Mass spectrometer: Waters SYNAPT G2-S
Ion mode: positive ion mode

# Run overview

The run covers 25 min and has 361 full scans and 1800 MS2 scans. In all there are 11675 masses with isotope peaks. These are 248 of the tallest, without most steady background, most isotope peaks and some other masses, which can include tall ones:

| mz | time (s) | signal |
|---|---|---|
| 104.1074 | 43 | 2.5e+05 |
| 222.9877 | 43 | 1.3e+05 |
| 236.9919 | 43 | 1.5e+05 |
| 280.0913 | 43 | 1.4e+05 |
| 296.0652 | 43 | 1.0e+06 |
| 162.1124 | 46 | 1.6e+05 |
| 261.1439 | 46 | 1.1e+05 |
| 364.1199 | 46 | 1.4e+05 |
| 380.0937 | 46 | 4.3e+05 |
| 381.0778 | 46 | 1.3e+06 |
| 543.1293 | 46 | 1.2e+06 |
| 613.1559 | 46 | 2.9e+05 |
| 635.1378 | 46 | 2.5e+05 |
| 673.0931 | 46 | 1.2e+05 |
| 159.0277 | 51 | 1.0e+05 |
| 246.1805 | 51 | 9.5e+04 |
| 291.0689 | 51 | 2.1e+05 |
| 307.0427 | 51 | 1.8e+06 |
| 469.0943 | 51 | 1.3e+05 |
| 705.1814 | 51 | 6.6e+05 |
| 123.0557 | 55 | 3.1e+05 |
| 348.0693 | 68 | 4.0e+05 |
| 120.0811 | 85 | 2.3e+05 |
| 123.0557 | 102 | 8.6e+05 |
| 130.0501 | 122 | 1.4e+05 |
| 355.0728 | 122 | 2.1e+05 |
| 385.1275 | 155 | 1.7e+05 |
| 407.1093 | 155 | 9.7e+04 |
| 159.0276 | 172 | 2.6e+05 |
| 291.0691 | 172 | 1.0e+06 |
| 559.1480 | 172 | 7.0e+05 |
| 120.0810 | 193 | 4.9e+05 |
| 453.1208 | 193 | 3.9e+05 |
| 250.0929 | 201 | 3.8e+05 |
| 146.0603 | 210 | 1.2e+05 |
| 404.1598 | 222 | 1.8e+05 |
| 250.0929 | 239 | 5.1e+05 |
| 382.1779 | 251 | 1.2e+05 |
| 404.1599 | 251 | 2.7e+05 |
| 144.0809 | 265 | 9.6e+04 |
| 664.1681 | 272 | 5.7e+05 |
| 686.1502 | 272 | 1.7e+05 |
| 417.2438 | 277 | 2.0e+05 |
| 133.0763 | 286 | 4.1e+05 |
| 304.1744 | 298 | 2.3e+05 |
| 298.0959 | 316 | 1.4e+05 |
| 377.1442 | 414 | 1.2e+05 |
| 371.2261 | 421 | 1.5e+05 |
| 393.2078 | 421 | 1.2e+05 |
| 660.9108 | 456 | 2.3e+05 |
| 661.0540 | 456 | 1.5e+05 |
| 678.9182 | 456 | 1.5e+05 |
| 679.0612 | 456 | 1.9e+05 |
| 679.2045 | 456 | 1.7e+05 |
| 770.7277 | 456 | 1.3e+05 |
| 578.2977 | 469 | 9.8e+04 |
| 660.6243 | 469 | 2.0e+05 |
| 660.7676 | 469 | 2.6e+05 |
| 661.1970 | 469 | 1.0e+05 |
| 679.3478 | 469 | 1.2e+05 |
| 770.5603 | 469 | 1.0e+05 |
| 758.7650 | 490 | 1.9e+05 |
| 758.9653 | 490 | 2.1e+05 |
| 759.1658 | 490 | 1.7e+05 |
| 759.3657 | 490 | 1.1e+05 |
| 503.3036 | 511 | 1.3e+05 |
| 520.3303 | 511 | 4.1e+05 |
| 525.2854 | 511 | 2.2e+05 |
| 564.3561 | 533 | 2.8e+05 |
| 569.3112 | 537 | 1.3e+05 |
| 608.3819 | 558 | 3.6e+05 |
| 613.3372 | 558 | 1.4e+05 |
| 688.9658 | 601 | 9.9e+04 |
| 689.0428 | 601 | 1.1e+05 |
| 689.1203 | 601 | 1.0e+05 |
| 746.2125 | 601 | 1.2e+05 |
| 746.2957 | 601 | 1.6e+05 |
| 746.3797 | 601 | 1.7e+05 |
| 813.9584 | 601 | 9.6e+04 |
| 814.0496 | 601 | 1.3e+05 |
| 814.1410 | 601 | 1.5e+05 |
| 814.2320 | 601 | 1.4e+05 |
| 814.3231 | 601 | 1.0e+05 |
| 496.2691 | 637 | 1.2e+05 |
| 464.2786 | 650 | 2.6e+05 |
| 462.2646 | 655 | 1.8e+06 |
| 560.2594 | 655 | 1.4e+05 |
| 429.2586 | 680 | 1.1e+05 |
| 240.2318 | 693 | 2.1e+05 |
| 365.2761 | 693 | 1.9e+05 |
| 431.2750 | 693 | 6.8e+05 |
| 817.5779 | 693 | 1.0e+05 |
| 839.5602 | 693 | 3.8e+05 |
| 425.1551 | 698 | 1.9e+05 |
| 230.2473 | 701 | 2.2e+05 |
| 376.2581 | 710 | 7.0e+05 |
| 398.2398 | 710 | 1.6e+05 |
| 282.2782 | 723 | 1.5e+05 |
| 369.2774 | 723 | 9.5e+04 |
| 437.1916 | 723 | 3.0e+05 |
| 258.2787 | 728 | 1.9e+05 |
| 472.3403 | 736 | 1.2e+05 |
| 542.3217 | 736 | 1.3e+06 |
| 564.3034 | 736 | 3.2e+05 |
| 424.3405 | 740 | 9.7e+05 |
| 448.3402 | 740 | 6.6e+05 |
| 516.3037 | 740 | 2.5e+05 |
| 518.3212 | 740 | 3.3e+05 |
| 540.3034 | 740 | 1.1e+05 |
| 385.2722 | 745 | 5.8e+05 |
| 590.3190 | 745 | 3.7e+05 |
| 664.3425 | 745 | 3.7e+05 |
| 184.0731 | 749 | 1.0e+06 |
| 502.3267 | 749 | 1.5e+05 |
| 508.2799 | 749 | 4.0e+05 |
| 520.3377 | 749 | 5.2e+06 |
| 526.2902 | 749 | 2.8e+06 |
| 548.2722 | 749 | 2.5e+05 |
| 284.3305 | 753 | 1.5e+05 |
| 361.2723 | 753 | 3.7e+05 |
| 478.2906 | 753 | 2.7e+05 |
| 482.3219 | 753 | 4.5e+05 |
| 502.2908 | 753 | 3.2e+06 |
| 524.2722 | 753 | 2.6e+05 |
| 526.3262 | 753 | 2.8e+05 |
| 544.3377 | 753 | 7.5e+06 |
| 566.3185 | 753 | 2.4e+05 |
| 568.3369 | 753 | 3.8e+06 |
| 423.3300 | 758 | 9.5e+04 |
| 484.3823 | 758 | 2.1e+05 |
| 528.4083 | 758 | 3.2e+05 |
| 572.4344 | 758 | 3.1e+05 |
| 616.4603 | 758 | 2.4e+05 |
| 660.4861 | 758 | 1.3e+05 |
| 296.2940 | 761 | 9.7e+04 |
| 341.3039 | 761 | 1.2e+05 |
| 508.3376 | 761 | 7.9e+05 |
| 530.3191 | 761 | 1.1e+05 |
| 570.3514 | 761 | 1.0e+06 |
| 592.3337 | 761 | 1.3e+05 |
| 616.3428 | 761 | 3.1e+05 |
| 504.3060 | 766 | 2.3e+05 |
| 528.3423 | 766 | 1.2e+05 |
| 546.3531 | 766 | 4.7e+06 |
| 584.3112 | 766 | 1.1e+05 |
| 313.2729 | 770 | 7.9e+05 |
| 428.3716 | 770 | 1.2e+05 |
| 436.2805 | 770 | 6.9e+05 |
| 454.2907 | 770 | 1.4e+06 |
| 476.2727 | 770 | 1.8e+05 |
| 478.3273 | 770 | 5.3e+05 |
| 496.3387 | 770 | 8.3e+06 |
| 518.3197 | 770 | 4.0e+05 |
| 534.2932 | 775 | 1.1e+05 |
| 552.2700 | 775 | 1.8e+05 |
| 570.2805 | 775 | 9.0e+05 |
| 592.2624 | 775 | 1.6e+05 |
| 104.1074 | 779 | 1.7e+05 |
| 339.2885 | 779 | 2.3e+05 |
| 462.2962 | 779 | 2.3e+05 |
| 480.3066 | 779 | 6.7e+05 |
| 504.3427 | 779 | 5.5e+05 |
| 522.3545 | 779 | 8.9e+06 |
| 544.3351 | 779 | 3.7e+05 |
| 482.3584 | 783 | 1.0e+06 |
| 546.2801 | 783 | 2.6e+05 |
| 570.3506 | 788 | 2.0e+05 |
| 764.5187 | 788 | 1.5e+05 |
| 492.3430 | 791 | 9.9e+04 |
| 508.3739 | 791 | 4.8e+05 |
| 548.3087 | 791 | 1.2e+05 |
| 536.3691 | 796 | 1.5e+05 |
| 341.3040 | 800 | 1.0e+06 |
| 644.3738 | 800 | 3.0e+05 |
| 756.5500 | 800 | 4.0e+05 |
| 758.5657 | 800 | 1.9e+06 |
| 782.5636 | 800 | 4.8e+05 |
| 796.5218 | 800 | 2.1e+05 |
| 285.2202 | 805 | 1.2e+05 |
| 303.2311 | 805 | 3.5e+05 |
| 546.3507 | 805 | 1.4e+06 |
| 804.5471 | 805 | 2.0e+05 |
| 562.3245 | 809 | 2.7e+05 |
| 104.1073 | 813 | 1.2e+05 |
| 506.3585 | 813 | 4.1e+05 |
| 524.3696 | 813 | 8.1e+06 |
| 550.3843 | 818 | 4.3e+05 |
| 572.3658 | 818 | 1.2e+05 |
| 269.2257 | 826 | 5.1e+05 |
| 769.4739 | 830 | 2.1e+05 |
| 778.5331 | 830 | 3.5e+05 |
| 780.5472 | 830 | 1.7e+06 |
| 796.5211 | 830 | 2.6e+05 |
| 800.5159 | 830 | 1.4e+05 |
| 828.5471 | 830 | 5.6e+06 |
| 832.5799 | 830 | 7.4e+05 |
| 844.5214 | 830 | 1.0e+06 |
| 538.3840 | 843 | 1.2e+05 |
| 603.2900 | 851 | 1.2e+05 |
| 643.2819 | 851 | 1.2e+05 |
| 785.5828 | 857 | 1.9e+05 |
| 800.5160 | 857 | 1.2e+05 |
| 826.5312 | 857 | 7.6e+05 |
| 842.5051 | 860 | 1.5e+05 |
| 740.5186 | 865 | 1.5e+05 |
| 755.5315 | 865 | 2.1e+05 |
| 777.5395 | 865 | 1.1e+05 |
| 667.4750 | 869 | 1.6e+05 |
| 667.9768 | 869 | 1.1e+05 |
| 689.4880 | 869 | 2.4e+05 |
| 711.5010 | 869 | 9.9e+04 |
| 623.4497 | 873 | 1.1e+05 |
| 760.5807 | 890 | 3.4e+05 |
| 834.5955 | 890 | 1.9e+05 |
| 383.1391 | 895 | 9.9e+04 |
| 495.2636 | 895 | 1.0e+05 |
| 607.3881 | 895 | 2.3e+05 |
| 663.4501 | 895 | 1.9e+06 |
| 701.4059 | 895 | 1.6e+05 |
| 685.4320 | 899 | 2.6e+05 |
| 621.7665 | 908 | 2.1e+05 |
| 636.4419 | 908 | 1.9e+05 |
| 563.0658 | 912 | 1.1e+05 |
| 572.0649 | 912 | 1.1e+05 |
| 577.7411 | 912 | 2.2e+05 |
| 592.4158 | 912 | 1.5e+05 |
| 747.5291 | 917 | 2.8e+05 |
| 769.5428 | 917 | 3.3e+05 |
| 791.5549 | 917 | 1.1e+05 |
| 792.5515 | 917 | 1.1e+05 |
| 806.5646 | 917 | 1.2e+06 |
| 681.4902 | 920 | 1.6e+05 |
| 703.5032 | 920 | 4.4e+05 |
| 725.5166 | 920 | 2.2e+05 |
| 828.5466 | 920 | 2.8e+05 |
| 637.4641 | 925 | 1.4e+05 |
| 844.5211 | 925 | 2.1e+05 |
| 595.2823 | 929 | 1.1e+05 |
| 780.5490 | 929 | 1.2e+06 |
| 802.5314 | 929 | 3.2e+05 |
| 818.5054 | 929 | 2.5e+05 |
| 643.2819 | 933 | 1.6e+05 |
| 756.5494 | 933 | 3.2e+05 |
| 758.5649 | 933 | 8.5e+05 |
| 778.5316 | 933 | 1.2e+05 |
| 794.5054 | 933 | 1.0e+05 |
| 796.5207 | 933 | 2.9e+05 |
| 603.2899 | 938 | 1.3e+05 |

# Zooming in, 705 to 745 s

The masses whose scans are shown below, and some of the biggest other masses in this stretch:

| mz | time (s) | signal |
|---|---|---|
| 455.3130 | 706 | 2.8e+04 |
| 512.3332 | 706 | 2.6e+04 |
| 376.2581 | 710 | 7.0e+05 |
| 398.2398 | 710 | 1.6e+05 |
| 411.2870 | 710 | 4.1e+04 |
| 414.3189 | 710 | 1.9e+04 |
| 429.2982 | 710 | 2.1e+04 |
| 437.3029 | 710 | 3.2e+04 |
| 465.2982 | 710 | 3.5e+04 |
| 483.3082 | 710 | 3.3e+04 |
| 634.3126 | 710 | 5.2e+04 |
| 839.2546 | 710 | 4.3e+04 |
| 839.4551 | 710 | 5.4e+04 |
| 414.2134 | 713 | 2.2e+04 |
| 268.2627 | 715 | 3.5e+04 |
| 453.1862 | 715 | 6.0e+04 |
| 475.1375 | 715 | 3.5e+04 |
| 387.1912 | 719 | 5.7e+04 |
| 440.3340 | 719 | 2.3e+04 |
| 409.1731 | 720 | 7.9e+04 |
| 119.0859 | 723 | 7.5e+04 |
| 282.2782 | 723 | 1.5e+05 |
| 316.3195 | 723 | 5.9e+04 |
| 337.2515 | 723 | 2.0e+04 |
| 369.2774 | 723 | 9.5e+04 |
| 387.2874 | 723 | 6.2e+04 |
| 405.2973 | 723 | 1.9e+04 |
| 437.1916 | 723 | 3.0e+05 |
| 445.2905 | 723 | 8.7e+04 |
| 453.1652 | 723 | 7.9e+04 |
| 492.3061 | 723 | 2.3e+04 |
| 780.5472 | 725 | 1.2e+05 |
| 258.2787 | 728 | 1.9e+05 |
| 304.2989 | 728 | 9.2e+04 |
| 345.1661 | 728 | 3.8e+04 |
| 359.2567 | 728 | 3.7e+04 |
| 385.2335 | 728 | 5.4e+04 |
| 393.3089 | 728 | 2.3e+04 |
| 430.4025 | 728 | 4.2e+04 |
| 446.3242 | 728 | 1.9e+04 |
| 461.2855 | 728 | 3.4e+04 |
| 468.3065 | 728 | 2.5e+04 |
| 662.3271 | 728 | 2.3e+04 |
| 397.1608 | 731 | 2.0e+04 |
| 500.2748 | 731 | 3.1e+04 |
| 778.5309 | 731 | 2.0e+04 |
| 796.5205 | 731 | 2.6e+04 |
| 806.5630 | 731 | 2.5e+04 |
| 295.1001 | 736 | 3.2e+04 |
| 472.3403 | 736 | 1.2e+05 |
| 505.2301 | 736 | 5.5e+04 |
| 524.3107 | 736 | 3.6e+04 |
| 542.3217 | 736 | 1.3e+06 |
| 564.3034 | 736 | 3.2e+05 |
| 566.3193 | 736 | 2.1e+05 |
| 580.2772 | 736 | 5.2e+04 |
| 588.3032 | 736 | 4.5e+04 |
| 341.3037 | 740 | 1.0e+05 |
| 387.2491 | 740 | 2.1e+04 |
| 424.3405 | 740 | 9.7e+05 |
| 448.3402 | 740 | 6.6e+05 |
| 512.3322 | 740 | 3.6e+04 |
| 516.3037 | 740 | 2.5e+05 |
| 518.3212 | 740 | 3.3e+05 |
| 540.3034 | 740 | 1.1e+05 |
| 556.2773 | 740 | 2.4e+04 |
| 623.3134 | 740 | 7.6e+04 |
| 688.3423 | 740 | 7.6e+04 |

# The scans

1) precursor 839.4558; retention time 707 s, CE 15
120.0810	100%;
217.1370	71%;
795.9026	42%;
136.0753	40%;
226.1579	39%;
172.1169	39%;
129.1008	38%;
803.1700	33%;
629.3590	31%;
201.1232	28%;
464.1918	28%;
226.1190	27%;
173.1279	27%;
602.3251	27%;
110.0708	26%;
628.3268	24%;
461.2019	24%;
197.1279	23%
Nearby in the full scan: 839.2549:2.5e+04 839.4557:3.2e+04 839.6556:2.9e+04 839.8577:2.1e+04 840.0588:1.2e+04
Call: Fragments with one fitting formula: 120.0810 C8H10N+, 110.0708 C5H8N3+. Often a marker: 120.0810 (phenylalanine immonium), 110.0708 (histidine immonium); isomers are possible. No formula scored well. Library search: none. The spectrum may be mixed.

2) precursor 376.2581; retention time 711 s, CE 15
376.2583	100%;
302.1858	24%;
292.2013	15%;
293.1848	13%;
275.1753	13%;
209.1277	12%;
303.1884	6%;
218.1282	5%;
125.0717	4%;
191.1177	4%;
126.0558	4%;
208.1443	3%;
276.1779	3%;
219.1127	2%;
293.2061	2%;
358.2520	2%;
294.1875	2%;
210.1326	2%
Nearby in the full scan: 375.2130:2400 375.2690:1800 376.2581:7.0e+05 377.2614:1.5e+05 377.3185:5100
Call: Tentatively CC(C)(C)C(=O)Nc1cc(NC(=O)C(C)(C)C)cc(NC(=O)C(C)(C)C)c1 or a related isomer (C21H33N3O3, [M+H]+).
Peak assignments: 376.2583: C21H34N3O3+ precursor; 302.1858: C17H24N3O2+ (C4H10O lost); 292.2013: C16H26N3O2+ (C5H8O lost); 275.1753: C16H23N2O2+; 219.1127: C12H15N2O2+; 218.1282: C12H16N3O+; 208.1443: C11H18N3O+; 191.1177: C11H15N2O+; 126.0558: C6H8NO2+; 125.0717: C6H9N2O+
Possible structures for C21H33N3O3 [M+H]+ (probability): CC(C)(C)C(=O)Nc1cc(NC(=O)C(C)(C)C)cc(NC(=O)C(C)(C)C)c1 (0.41); something else (0.59)

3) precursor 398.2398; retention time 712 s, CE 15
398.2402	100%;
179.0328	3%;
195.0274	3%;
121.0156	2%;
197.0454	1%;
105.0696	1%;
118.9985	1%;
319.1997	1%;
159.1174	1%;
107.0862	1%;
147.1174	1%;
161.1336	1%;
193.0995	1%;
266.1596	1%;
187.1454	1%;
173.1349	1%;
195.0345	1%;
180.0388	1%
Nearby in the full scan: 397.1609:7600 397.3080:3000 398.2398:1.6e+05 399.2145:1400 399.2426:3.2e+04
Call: Appears at about the same time as scan 2, and the two masses fit one molecule, C21H33N3O3, as [M+H]+ there and [M+Na]+ here. [M+Na]+ of C21H33N3O3; best candidate, uncertain: CC(C)(C)C(=O)Nc1cc(NC(=O)C(C)(C)C)cc(NC(=O)C(C)(C)C)c1. Likely class: Benzene and substituted derivatives. This ion alone may not settle the call.
Peak assignments: 398.2402: C21H33N3NaO3+ precursor; 319.1997: C16H28N2NaO3+ (C5H5N lost); 197.0454: C10H8NNaO2+•; 179.0328: C7H5N3O3+•; 161.1336: C12H17+; 159.1174: C12H15+; 147.1174: C11H15+; 118.9985: C4H2NNaO2+•; 107.0862: C8H11+; 105.0696: C8H9+

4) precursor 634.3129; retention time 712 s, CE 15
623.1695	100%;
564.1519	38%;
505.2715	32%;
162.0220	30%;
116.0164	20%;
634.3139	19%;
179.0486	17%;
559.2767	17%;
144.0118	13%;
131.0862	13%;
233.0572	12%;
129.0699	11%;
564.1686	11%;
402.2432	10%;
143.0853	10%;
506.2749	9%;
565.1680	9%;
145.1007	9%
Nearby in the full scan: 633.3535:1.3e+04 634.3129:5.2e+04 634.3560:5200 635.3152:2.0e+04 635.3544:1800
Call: Best ion formula, uncertain: C32H48N3O8S+.

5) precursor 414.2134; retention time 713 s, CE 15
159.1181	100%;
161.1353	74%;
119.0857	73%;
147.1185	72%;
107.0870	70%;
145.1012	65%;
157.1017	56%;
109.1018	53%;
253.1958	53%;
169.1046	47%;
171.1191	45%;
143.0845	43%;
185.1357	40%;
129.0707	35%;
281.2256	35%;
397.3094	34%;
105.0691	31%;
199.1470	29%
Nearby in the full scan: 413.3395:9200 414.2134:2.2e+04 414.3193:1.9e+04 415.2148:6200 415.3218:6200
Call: The ion is C21H33KN3O3+. This ion alone may not settle the call. The spectrum may be mixed.

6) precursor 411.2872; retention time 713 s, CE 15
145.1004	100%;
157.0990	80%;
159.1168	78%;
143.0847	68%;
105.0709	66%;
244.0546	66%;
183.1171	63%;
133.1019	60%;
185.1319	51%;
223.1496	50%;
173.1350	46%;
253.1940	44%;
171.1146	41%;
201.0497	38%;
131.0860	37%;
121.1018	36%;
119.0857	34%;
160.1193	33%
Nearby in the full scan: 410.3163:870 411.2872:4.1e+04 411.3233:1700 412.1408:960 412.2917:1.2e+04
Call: Best ion formula, uncertain: C27H39O3+.

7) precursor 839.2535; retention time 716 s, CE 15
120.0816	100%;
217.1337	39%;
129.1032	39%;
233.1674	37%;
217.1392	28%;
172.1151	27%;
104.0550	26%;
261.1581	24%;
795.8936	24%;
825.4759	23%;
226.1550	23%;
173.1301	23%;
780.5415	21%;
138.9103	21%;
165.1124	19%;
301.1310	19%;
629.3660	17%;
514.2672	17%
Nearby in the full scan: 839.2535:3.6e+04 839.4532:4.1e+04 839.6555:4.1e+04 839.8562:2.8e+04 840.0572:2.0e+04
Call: Fragments with one fitting formula: 129.1032 C6H13N2O+, 120.0816 C8H10N+. Often a marker: 120.0816 (phenylalanine immonium); isomers are possible. No formula scored well. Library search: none. The spectrum may be mixed.

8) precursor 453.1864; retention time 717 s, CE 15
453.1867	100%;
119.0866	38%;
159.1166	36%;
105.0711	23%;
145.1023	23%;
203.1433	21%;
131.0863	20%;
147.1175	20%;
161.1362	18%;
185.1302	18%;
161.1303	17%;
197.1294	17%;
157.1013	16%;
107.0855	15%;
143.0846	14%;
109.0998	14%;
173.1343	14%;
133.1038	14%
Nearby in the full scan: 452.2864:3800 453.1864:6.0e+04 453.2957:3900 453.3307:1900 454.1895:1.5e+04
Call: Best ion formula, uncertain: C24H30NaO7+. This spectrum alone may not be enough to confirm it.
Peak assignments: 453.1867: C24H30NaO7+ precursor; 203.1433: C14H19O+; 159.1166: C12H15+; 157.1013: C12H13+; 147.1175: C11H15+; 145.1023: C11H13+; 131.0863: C10H11+; 119.0866: C9H11+; 107.0855: C8H11+

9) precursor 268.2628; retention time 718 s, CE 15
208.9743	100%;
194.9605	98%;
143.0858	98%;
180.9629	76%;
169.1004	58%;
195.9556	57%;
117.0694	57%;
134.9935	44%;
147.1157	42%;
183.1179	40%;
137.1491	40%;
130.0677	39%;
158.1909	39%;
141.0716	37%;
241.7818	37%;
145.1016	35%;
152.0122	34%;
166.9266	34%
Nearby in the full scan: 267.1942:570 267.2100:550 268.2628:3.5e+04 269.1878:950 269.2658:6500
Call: The ion is C17H34NO+. A better scan would help confirm this. Much of the strong signal is not assigned to this ion.

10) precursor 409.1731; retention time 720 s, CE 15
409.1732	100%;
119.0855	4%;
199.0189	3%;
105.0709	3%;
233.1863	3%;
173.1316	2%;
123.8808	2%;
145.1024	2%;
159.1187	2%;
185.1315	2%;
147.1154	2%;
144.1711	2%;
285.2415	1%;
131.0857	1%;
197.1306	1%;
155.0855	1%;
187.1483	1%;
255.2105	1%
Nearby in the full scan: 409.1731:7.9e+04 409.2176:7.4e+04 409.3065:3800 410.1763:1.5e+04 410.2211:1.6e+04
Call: Fragments with one fitting formula: 155.0855 C12H11+, 131.0857 C10H11+, 119.0855 C9H11+. No formula scored well. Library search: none. The spectrum may be mixed.

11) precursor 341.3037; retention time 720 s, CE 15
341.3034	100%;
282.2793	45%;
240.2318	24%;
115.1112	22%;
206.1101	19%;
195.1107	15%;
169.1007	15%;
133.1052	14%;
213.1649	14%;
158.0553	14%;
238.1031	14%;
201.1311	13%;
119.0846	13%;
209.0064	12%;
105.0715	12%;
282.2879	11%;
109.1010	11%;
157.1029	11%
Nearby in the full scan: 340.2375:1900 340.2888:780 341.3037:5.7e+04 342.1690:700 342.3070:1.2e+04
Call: Fragments with one fitting formula: 109.1010 C8H13+. No formula scored well. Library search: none.

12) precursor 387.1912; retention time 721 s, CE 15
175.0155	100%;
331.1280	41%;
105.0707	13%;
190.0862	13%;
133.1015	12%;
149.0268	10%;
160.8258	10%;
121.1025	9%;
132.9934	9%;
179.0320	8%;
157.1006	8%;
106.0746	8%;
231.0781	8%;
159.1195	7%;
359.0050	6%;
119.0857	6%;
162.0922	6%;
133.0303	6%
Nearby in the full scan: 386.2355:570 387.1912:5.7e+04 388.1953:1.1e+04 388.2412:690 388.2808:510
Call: Fragments with one fitting formula: 133.1015 C10H13+, 119.0857 C9H11+, 105.0707 C8H9+. No formula scored well. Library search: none.

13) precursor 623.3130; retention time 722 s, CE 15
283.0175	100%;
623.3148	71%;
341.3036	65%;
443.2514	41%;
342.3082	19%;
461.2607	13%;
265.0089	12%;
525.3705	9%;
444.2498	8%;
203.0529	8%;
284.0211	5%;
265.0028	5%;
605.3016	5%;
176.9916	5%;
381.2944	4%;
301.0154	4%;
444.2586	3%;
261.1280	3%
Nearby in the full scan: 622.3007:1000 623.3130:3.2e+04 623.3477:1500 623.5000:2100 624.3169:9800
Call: The ion is C27H53NaO12P+. A better scan would help confirm this.

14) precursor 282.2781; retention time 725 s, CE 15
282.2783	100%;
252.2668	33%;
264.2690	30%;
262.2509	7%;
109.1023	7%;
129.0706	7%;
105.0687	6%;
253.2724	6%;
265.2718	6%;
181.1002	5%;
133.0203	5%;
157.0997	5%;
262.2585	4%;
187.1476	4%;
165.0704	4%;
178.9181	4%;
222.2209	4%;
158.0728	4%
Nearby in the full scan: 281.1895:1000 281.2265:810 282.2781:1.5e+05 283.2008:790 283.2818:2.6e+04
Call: The ion is C18H36NO+. A better scan would help confirm this.

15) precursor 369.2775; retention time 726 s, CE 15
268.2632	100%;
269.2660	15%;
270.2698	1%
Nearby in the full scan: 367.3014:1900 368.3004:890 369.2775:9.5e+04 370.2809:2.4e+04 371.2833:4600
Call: Best ion formula, uncertain: C25H37O2+. A better scan would help confirm this. Much of the strong signal is not assigned to this ion.

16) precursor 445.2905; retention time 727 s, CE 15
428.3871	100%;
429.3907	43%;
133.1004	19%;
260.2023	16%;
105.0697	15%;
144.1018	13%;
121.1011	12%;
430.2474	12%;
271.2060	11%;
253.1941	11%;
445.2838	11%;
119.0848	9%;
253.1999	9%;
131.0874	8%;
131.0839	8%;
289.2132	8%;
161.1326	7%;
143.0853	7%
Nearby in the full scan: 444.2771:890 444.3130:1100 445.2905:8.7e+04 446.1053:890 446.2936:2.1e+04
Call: Fragments with one fitting formula: 161.1326 C12H17+, 143.0853 C11H11+, 121.1011 C9H13+, 105.0697 C8H9+. No formula scored well. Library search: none.

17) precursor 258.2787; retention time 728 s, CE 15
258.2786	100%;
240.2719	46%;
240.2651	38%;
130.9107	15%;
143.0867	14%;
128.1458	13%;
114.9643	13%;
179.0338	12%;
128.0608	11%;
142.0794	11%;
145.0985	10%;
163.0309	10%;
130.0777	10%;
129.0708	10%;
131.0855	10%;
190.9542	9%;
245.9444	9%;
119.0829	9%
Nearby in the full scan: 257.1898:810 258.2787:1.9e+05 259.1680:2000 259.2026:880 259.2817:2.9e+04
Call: The ion is C16H36NO+. A better scan would help confirm this.

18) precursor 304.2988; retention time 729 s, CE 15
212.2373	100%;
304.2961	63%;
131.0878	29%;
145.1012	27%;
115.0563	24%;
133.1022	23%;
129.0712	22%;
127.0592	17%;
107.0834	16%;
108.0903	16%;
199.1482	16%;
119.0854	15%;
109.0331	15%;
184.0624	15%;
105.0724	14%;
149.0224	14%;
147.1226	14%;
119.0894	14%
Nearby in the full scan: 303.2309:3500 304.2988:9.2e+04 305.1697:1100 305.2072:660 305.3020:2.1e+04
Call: Fragments with one fitting formula: 119.0854 C9H11+. No formula scored well. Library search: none.

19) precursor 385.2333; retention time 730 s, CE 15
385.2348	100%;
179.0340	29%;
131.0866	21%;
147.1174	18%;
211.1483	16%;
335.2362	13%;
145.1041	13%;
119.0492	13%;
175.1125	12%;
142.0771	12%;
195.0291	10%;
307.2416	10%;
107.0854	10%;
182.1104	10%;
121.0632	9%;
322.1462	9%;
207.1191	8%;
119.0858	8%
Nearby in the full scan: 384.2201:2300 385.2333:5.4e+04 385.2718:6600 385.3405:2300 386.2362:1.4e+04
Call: Best ion formula, uncertain: C22H34NaO4+.
Peak assignments: 385.2348: C22H34NaO4+ precursor; 211.1483: C16H19+; 179.0340: C9H7O4+; 175.1125: C12H15O+; 147.1174: C11H15+; 142.0771: C11H10+•; 131.0866: C10H11+; 121.0632: C6H10NaO+; 119.0858: C9H11+; 119.0492: C8H7O+; 107.0854: C8H11+
Possible structures for C22H34O4 [M+Na]+ (probability): Epoxysiderol, CC(=O)OC1CC2C(C)(CO)CCCC2(C)C2CCC3CC12C1OC31C (0.04); Isolinearol, CC(=O)OCC1(C)C(O)CCC2(C)C1CC(O)C13C=C(C)C(CCC21)C3 (0.03); Linearol, C=C1CC23CC1CCC2C1(C)CCC(O)C(C)(COC(C)=O)C1CC3O (0.03); something else (0.90)

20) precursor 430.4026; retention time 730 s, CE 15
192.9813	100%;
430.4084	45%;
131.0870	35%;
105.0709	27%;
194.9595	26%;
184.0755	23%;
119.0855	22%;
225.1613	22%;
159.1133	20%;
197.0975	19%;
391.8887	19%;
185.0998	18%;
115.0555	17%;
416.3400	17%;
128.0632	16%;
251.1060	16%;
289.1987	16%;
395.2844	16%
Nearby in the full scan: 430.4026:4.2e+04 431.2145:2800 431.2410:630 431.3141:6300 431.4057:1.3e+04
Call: Fragments with one fitting formula: 159.1133 C7H15N2O2+, 119.0855 C9H11+. No formula scored well. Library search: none.

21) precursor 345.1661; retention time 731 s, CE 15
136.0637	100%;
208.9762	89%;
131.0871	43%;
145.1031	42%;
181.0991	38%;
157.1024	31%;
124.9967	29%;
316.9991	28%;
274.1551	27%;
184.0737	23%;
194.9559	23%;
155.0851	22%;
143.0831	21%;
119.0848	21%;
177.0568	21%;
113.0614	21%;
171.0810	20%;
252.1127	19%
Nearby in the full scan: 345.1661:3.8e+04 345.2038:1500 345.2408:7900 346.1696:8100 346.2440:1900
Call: Fragments with one fitting formula: 155.0851 C12H11+. No formula scored well. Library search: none.

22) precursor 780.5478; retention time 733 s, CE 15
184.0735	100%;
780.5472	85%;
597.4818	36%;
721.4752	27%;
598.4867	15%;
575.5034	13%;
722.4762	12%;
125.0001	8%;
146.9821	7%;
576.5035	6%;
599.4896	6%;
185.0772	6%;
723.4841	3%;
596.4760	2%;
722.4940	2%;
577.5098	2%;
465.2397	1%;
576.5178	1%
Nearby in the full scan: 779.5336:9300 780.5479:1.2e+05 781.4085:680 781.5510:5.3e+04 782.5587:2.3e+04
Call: No formula scored well. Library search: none. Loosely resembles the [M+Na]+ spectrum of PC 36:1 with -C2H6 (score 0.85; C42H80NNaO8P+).

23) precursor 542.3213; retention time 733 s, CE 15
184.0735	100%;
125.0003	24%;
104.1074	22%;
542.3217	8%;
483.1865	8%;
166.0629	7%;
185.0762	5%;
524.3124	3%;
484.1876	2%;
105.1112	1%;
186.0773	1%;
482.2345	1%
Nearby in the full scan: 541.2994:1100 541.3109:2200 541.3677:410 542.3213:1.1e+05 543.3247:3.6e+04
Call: [M+H]+ of LPC 20:5, C28H48NO7P (rule-based lipid annotation).
Peak assignments: 542.3217: C28H49NO7P+ precursor; 184.0735: C5H15NO4P+; 166.0629: C5H13NO3P+; 125.0003: C2H6O4P+; 104.1074: C5H14NO+

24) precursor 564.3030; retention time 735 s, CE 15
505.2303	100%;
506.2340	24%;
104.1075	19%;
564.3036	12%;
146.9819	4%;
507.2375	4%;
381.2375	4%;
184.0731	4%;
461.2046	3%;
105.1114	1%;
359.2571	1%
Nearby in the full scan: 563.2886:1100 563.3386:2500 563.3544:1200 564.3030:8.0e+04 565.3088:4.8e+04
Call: Elutes with scan 23, and the two masses fit one molecule, C28H48NO7P, as [M+H]+ there and [M+Na]+ here. That would make the ion C28H48NNaO7P+.

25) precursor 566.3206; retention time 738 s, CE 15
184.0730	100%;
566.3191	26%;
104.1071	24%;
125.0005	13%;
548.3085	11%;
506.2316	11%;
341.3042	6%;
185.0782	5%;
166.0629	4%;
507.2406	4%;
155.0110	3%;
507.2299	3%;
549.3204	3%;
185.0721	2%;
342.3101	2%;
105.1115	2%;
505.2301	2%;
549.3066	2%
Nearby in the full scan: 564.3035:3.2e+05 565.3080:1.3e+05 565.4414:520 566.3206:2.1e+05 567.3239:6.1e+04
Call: Tentative formulas, best first: C30H49NO7P+, score 0.87. If right, neutral C30H48NO7P, [M+H]+. Assuming C30H49NO7P+: peaks explained: 341.3042 C21H41O3+, 184.0730 C5H15NO4P+, 166.0629 C5H13NO3P+, 125.0005 C2H6O4P+, 104.1071 C5H14NO+. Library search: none. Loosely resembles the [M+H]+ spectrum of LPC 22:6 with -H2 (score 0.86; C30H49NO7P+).

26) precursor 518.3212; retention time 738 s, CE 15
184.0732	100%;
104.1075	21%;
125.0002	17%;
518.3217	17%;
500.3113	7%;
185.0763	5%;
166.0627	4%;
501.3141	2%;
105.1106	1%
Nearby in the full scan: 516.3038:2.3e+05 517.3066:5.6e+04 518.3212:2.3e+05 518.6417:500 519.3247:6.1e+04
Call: Level 3: LPC 18:3 | C26H48NO7P | [M+H]+. Double-bond position and branching are not determined.
Peak assignments: 518.3217: C26H49NO7P+ precursor; 184.0732: C5H15NO4P+; 125.0002: C2H6O4P+; 104.1075: C5H14NO+

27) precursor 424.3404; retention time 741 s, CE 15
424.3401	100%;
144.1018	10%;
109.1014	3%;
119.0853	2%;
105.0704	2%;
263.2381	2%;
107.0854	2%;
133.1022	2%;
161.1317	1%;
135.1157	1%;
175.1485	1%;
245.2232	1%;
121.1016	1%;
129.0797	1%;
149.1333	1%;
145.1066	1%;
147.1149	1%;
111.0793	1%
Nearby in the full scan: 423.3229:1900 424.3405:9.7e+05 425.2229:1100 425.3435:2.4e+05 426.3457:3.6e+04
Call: Tentative formulas, best first: C25H46NO4+, score 0.75. If right, neutral C25H45NO4, [M+H]+. Assuming C25H46NO4+: assigned ions: 263.2381 C18H31O+, 175.1485 C13H19+, 161.1317 C12H17+, 149.1333 C11H17+, 144.1018 C7H14NO2+, 133.1022 C10H13+, 121.1016 C9H13+, 119.0853 C9H11+, 109.1014 C8H13+, 107.0854 C8H11+, 105.0704 C8H9+. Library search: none.

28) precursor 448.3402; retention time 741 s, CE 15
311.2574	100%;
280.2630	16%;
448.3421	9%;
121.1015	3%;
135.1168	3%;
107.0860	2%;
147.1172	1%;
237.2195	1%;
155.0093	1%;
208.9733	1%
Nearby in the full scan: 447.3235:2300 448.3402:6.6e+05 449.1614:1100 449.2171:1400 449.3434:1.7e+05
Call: The ion is C27H46NO4+. A better scan would help confirm this.
Peak assignments: 448.3421: C27H46NO4+ precursor; 311.2574: C19H35O3+; 280.2630: C18H34NO+

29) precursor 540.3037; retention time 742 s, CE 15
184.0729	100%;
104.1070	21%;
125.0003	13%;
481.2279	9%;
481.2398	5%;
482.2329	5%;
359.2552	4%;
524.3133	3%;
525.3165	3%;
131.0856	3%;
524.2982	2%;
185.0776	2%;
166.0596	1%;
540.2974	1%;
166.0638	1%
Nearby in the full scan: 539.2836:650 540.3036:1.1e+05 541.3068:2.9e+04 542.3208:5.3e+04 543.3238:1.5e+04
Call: Appears at about the same time as scan 26, and the two masses fit one molecule, C26H48NO7P, as [M+H]+ there and [M+Na]+ here. That would make the ion C26H48NNaO7P+.
Peak assignments: 104.1070: C5H14NO+

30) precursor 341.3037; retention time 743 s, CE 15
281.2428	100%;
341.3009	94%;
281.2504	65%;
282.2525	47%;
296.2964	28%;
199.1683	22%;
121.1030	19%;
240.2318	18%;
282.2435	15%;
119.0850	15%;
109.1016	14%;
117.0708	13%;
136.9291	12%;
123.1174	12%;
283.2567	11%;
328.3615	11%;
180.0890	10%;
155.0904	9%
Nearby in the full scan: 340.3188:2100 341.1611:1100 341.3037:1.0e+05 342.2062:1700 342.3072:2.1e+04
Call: Best ion formula, uncertain: C21H41O3+. Much of the strong signal is not assigned to this ion.

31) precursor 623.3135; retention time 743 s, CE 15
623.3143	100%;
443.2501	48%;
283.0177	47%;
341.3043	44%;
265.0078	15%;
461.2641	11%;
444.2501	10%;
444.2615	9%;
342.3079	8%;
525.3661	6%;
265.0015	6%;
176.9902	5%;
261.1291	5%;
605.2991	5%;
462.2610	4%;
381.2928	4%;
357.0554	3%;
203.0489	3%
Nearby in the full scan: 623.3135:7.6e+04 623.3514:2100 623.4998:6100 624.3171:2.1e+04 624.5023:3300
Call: The ion is C27H53NaO12P+.

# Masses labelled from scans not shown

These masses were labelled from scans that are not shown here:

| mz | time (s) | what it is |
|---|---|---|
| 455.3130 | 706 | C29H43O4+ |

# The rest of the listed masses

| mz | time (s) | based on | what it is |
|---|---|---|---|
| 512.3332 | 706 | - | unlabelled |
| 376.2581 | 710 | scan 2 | tentatively CC(C)(C)C(=O)Nc1cc(NC(=O)C(C)(C)C)cc(NC(=O)C(C)(C)C)c1 or an isomer, C21H33N3O3 [M+H]+, usually a lab contaminant |
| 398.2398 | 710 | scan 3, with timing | probably [M+Na]+ of the molecule that gives 376.2581 (C21H33N3O3), usually a lab contaminant |
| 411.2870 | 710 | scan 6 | tentatively C27H39O3+ |
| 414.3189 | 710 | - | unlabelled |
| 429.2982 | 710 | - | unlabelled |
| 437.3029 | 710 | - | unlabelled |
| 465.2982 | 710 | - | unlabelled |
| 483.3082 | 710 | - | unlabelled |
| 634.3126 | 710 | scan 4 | tentatively C32H48N3O8S+ |
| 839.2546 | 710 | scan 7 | unlabelled |
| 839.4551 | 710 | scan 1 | unlabelled |
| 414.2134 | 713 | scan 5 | probably C21H33KN3O3+ (the spectrum may be mixed) |
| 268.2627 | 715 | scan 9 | probably C17H34NO+ (the spectrum may be mixed) |
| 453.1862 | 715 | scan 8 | tentatively C24H30NaO7+ |
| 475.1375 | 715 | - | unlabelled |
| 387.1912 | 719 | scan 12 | unlabelled |
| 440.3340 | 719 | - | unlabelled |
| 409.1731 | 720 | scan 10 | unlabelled |
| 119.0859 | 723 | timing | probably an in-source fragment of the molecule that gives 385.2335 (tentatively C22H34NaO4+) |
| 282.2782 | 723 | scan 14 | probably C18H36NO+ |
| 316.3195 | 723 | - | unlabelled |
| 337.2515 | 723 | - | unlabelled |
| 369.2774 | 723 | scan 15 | tentatively C25H37O2+ (the spectrum may be mixed) |
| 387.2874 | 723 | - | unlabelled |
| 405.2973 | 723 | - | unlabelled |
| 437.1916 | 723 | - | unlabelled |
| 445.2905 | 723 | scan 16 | unlabelled |
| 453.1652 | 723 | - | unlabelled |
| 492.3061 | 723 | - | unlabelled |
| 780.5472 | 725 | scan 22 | unlabelled |
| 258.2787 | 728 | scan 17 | probably C16H36NO+ |
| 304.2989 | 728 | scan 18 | unlabelled |
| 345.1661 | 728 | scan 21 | unlabelled |
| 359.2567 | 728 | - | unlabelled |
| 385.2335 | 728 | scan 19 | tentatively C22H34NaO4+ |
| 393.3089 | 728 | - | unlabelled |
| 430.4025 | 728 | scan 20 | unlabelled |
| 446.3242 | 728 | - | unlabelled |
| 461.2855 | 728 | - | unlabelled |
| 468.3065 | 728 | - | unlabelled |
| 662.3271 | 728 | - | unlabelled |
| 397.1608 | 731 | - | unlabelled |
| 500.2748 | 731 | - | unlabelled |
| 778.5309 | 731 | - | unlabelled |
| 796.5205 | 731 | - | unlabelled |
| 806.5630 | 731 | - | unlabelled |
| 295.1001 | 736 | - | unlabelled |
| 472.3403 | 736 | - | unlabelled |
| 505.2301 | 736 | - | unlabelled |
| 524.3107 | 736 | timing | probably [M+H-H2O]+ of the molecule that gives 542.3217 (LPC 20:5) |
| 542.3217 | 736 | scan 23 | LPC 20:5, C28H48NO7P [M+H]+ |
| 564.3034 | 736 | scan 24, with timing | probably [M+Na]+ of the molecule that gives 542.3217 (LPC 20:5) |
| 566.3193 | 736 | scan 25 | unlabelled |
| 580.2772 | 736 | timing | probably [M+K]+ of the molecule that gives 542.3217 (LPC 20:5) |
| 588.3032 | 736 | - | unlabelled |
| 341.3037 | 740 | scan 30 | tentatively C21H41O3+ (the spectrum may be mixed) |
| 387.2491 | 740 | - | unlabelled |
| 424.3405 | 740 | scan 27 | unlabelled |
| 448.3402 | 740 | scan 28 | probably C27H46NO4+ |
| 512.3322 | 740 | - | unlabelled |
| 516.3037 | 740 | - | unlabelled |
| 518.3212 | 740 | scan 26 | LPC 18:3, C26H48NO7P [M+H]+ |
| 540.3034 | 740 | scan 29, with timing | probably [M+Na]+ of the molecule that gives 518.3212 (LPC 18:3) |
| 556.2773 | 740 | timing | probably [M+K]+ of the molecule that gives 518.3212 (LPC 18:3) |
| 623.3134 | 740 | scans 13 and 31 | probably C27H53NaO12P+ |
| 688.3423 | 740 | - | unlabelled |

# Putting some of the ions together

- At 710 s, 2 masses probably come from one molecule, tentatively CC(C)(C)C(=O)Nc1cc(NC(=O)C(C)(C)C)cc(NC(=O)C(C)(C)C)c1 or an isomer (C21H33N3O3), usually a lab contaminant: 376.2581 [M+H]+ and 398.2398 [M+Na]+.
- At 736 s, 4 masses probably come from one molecule, LPC 20:5 (C28H48NO7P): 542.3217 [M+H]+, 564.3034 [M+Na]+, 580.2772 [M+K]+ and 524.3107 [M+H-H2O]+.
- At 740 s, 3 masses probably come from one molecule, LPC 18:3 (C26H48NO7P): 518.3212 [M+H]+, 540.3034 [M+Na]+ and 556.2773 [M+K]+.